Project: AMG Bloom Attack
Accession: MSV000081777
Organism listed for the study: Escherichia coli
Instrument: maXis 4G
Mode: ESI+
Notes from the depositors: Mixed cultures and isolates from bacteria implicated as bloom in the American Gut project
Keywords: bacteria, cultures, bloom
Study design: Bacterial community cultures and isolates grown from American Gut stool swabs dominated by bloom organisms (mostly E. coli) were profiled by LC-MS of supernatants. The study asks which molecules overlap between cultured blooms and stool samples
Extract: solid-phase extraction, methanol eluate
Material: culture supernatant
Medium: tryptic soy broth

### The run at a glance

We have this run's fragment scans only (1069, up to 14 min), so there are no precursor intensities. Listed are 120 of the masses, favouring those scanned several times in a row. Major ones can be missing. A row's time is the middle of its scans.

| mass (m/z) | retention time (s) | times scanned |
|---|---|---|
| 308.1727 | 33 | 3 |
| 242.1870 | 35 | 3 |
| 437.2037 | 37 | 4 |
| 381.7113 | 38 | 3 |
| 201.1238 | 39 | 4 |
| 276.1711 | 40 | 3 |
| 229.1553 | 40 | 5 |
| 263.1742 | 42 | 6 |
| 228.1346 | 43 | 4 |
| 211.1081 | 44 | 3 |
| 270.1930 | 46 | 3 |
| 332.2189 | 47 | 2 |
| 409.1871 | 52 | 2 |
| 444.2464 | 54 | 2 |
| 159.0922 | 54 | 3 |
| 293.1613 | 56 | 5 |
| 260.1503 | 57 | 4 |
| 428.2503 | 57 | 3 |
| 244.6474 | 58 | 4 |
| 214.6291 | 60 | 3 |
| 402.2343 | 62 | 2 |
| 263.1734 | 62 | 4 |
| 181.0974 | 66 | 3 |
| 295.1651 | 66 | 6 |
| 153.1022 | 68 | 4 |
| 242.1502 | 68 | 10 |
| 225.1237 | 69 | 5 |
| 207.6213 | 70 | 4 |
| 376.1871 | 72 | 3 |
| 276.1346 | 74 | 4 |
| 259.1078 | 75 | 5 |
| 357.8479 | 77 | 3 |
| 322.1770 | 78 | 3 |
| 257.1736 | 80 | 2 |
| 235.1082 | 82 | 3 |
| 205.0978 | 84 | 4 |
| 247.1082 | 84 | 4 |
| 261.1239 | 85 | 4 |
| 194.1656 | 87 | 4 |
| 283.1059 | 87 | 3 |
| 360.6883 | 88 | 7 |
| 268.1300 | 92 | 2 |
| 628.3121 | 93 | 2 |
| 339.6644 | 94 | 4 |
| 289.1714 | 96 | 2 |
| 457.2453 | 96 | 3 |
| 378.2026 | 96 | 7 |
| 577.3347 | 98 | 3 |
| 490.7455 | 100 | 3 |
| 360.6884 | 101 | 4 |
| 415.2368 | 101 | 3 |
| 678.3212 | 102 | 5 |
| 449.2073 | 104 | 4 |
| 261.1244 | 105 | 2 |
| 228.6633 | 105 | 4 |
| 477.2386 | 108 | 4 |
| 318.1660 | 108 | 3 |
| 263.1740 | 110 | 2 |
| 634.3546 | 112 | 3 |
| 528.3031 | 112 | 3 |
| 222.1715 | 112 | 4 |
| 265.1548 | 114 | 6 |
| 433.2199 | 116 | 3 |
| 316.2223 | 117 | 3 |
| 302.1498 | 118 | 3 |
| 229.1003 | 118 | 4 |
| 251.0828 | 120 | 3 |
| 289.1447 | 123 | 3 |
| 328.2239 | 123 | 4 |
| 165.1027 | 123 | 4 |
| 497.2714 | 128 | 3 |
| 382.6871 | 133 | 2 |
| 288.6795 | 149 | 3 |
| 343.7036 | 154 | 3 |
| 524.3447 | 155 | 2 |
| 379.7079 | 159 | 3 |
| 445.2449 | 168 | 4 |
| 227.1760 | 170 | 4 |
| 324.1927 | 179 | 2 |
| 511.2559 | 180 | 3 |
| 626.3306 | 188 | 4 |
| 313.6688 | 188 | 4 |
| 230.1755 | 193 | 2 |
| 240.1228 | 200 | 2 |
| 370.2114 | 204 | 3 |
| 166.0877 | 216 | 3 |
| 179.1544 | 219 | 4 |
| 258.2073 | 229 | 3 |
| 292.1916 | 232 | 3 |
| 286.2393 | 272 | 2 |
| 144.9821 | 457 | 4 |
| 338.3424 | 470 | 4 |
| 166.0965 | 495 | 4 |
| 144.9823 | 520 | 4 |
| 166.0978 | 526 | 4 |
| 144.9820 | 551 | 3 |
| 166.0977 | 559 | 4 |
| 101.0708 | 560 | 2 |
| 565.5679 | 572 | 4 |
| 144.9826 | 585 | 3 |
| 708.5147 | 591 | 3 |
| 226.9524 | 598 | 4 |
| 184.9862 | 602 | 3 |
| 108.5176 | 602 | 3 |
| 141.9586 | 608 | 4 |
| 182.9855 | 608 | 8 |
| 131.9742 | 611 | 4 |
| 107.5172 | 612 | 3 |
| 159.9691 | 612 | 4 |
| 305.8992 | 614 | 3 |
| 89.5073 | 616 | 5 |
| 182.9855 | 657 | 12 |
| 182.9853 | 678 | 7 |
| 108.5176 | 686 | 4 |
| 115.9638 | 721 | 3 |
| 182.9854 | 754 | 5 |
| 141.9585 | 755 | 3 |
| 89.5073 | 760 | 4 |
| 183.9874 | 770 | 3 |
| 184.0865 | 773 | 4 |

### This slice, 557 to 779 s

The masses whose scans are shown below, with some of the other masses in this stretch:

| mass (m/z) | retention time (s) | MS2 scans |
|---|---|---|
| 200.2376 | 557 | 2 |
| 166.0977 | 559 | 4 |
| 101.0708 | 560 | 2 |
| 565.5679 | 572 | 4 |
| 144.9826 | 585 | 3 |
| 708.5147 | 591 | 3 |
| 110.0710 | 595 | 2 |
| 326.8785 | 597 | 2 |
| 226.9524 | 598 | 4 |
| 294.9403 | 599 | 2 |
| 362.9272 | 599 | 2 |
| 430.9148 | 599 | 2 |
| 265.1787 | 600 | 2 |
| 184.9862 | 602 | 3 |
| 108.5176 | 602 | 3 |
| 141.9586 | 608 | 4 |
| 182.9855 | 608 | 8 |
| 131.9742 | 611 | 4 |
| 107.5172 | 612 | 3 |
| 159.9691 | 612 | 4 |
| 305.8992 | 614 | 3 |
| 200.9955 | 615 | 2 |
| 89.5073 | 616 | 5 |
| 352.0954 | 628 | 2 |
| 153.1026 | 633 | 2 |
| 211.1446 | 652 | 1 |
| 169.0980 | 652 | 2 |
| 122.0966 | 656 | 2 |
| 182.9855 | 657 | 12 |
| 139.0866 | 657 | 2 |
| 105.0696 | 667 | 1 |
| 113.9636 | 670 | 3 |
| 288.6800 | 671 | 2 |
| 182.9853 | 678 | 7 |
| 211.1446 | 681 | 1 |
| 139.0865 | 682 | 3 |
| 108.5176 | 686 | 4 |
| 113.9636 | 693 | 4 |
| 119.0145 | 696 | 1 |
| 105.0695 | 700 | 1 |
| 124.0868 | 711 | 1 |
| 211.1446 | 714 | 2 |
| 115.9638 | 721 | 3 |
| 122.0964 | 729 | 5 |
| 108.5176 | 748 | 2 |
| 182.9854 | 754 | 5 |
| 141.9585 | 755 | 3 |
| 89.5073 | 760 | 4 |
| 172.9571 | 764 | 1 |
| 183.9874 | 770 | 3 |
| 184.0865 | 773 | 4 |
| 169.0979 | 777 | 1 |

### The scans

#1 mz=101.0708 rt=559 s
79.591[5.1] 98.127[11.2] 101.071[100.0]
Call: Composition C4H9N2O+; not identified further. A better scan would help confirm this.

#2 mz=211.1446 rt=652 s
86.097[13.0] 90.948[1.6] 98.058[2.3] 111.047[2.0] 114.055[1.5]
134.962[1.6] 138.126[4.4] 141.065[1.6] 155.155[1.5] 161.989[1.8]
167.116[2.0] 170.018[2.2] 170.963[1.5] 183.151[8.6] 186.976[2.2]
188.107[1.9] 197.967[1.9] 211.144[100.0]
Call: Ion formula probably C11H19N2O2+.
Peaks: 86.097: C5H12N+; 114.055: C5H8NO2+ (loss of C6H11N); 138.126: C9H16N+ (loss of C2H3NO2); 141.065: C6H9N2O2+ (loss of C5H10); 155.155: C9H19N2+ (loss of C2O2); 167.116: C9H15N2O+ (loss of C2H4O); 183.151: C10H19N2O+ (loss of CO); 211.144: C11H19N2O2+ precursor

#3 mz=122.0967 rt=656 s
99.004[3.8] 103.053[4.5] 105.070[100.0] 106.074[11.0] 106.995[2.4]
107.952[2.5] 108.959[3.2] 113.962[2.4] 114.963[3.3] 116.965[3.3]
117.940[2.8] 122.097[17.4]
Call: Composition C8H12N+; not identified further. Likely class: Benzene and substituted derivatives. A better scan would help confirm this.
Peaks: 105.070: C8H9+ (loss of NH3); 122.097: C8H12N+ precursor

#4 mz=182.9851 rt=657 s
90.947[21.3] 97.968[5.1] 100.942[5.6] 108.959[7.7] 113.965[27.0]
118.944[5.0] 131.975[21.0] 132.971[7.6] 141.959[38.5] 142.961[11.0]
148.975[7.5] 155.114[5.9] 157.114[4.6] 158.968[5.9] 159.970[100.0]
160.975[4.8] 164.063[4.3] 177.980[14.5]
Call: Likely inorganic or metal-containing ion.

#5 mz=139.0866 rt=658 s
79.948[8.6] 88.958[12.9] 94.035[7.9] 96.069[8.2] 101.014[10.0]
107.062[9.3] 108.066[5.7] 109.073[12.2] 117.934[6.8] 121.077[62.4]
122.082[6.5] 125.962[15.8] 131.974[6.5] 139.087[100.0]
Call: C7H11N2O+; most likely C7H10N2O as [M+H]+. No structure assigned.

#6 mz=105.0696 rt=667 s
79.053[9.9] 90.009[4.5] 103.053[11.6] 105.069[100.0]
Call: Composition C8H9+; not identified further.

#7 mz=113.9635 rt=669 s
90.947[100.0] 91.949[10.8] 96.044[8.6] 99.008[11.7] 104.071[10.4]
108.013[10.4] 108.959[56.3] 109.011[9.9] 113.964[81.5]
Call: Likely inorganic or metal-containing ion.

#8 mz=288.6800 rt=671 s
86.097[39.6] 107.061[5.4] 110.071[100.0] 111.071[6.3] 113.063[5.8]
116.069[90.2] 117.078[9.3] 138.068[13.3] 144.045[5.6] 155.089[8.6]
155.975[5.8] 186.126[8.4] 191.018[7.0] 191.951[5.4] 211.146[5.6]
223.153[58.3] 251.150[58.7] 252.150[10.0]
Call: By mass alone: 86.097 C5H12N+.

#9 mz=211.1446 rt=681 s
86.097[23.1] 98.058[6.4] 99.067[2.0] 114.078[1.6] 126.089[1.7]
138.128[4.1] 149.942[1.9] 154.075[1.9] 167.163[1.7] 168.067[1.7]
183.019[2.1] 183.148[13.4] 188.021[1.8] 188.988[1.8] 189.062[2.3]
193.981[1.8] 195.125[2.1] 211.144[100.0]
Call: C11H19N2O2+; most likely C11H18N2O2 as [M+H]+. No structure assigned. Likely class: Carboxylic acids and derivatives.
Peaks: 86.097: C5H12N+; 138.128: C9H16N+ (loss of C2H3NO2); 183.148: C10H19N2O+ (loss of CO); 211.144: C11H19N2O2+ precursor
Possible structures for C11H18N2O2 [M+H]+ (probability): 0.25 Cyclo(proline-leucine), CC(C)CC1NC(=O)C2CCCN2C1=O; 0.75 other

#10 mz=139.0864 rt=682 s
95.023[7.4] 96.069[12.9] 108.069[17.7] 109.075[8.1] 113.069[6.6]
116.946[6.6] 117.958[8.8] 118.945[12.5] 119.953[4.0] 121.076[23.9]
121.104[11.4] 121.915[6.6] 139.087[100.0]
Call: C7H11N2O+; most likely C7H10N2O as [M+H]+. No structure assigned.
Peaks: 95.023: C4H3N2O+ (loss of C3H8); 121.076: C7H9N2+ (loss of H2O); 139.087: C7H11N2O+ precursor
Possible structures for C7H10N2O [M+H]+ (probability): 0.11 2-(2-methylpyrimidin-5-yl)ethanol, Cc1ncc(CCO)cn1; 0.07 2-(1-ethenylimidazol-4-yl)ethanol, C=Cn1cnc(CCO)c1; 0.06 3-(1H-imidazol-2-yl)but-3-en-1-ol, C=C(CCO)c1ncc[nH]1; 0.76 other

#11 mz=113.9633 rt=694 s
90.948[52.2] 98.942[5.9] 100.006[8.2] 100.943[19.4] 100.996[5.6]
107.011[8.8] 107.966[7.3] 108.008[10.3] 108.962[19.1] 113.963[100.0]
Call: Reads as iron adduct ion (FeC2H4NO+). A better scan would help confirm this.

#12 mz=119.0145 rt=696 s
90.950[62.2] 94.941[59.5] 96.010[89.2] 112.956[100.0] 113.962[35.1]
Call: Likely inorganic or metal-containing ion.

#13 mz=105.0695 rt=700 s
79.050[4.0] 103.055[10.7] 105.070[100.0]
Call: Composition C8H9+; not identified further.

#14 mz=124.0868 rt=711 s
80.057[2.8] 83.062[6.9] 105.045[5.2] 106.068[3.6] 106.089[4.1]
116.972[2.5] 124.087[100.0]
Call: Ion formula probably C6H10N3+.

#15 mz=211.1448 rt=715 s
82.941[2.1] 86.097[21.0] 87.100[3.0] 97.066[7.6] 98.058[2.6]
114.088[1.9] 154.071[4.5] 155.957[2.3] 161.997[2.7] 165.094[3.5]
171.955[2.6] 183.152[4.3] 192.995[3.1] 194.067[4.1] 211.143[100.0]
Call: C11H19N2O2+; most likely C11H18N2O2 as [M+H]+. No structure assigned.

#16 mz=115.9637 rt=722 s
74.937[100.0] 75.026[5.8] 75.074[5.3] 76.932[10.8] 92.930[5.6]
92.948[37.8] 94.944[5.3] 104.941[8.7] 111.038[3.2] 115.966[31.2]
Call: Likely inorganic or metal-containing ion.

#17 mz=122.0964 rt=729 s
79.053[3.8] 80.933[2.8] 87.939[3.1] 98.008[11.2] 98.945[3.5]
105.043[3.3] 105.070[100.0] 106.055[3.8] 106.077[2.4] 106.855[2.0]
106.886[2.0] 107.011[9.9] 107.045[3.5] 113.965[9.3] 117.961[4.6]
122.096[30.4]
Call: Composition C8H12N+; not identified further. A better scan would help confirm this.
Peaks: 105.070: C8H9+ (loss of NH3); 122.096: C8H12N+ precursor

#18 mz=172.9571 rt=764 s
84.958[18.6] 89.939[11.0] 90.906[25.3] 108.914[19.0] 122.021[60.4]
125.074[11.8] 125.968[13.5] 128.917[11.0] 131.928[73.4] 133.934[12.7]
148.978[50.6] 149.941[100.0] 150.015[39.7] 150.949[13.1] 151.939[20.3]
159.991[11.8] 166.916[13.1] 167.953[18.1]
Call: Likely inorganic or metal-containing ion. A better scan would help confirm this.

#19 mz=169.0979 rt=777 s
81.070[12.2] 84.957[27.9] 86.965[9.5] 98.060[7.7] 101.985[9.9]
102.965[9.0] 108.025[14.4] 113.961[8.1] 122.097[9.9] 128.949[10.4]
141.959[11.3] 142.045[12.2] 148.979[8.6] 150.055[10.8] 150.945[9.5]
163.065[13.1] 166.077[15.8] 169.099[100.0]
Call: By mass alone: 122.097 C8H12N+, 81.070 C6H9+.

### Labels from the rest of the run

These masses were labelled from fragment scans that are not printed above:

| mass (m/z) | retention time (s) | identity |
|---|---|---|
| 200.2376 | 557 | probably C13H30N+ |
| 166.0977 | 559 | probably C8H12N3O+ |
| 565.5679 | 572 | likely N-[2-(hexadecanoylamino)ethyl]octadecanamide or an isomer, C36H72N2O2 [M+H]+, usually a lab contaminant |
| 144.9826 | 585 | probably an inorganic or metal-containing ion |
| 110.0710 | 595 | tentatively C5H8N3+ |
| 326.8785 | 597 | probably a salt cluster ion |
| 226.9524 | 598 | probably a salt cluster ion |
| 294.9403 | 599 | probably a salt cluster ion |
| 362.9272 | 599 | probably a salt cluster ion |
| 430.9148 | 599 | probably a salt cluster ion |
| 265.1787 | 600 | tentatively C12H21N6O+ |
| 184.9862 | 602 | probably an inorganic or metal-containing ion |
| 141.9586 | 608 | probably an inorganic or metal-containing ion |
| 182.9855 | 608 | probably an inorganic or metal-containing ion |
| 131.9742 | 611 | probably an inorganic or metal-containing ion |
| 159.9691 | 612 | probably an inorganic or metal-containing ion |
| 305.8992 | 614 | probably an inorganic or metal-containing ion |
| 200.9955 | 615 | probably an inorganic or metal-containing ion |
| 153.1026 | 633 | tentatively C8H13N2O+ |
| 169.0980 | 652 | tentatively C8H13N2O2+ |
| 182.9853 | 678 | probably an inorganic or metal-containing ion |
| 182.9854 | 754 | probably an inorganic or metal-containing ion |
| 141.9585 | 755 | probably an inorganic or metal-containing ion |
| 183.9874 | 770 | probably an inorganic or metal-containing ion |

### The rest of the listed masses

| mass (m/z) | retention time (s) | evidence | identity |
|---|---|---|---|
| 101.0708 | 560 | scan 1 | probably C4H9N2O+ |
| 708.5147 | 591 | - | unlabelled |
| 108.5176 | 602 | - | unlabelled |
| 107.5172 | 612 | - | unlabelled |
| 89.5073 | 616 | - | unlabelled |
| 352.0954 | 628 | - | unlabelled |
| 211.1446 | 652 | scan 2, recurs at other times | tentatively C11H19N2O2+ (perhaps background, or a peak's tail) |
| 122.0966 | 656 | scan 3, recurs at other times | probably C8H12N+ (perhaps background, or a peak's tail) |
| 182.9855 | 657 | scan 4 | probably an inorganic or metal-containing ion |
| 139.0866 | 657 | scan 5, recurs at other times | probably C7H10N2O [M+H]+ (perhaps background, or a peak's tail) |
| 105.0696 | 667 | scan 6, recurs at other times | probably C8H9+ (perhaps background, or a peak's tail) |
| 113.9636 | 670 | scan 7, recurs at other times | probably an inorganic or metal-containing ion (perhaps background, or a peak's tail) |
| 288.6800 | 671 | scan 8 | unlabelled |
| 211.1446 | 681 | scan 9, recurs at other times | probably C11H18N2O2 [M+H]+ (perhaps background, or a peak's tail) |
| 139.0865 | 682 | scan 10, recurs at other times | probably C7H10N2O [M+H]+ (perhaps background, or a peak's tail) |
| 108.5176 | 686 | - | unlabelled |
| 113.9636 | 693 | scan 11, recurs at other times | probably an iron adduct ion (perhaps background, or a peak's tail) |
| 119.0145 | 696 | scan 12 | probably an inorganic or metal-containing ion |
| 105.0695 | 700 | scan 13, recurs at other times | probably C8H9+ (perhaps background, or a peak's tail) |
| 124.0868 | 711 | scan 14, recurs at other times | tentatively C6H10N3+ (perhaps background, or a peak's tail) |
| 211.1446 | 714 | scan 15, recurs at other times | probably C11H18N2O2 [M+H]+ (perhaps background, or a peak's tail) |
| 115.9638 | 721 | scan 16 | probably an inorganic or metal-containing ion |
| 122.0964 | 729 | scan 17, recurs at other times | probably C8H12N+ (perhaps background, or a peak's tail) |
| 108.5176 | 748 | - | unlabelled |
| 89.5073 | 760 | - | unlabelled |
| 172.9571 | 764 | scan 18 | probably an inorganic or metal-containing ion |
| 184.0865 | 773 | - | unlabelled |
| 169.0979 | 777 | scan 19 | unlabelled |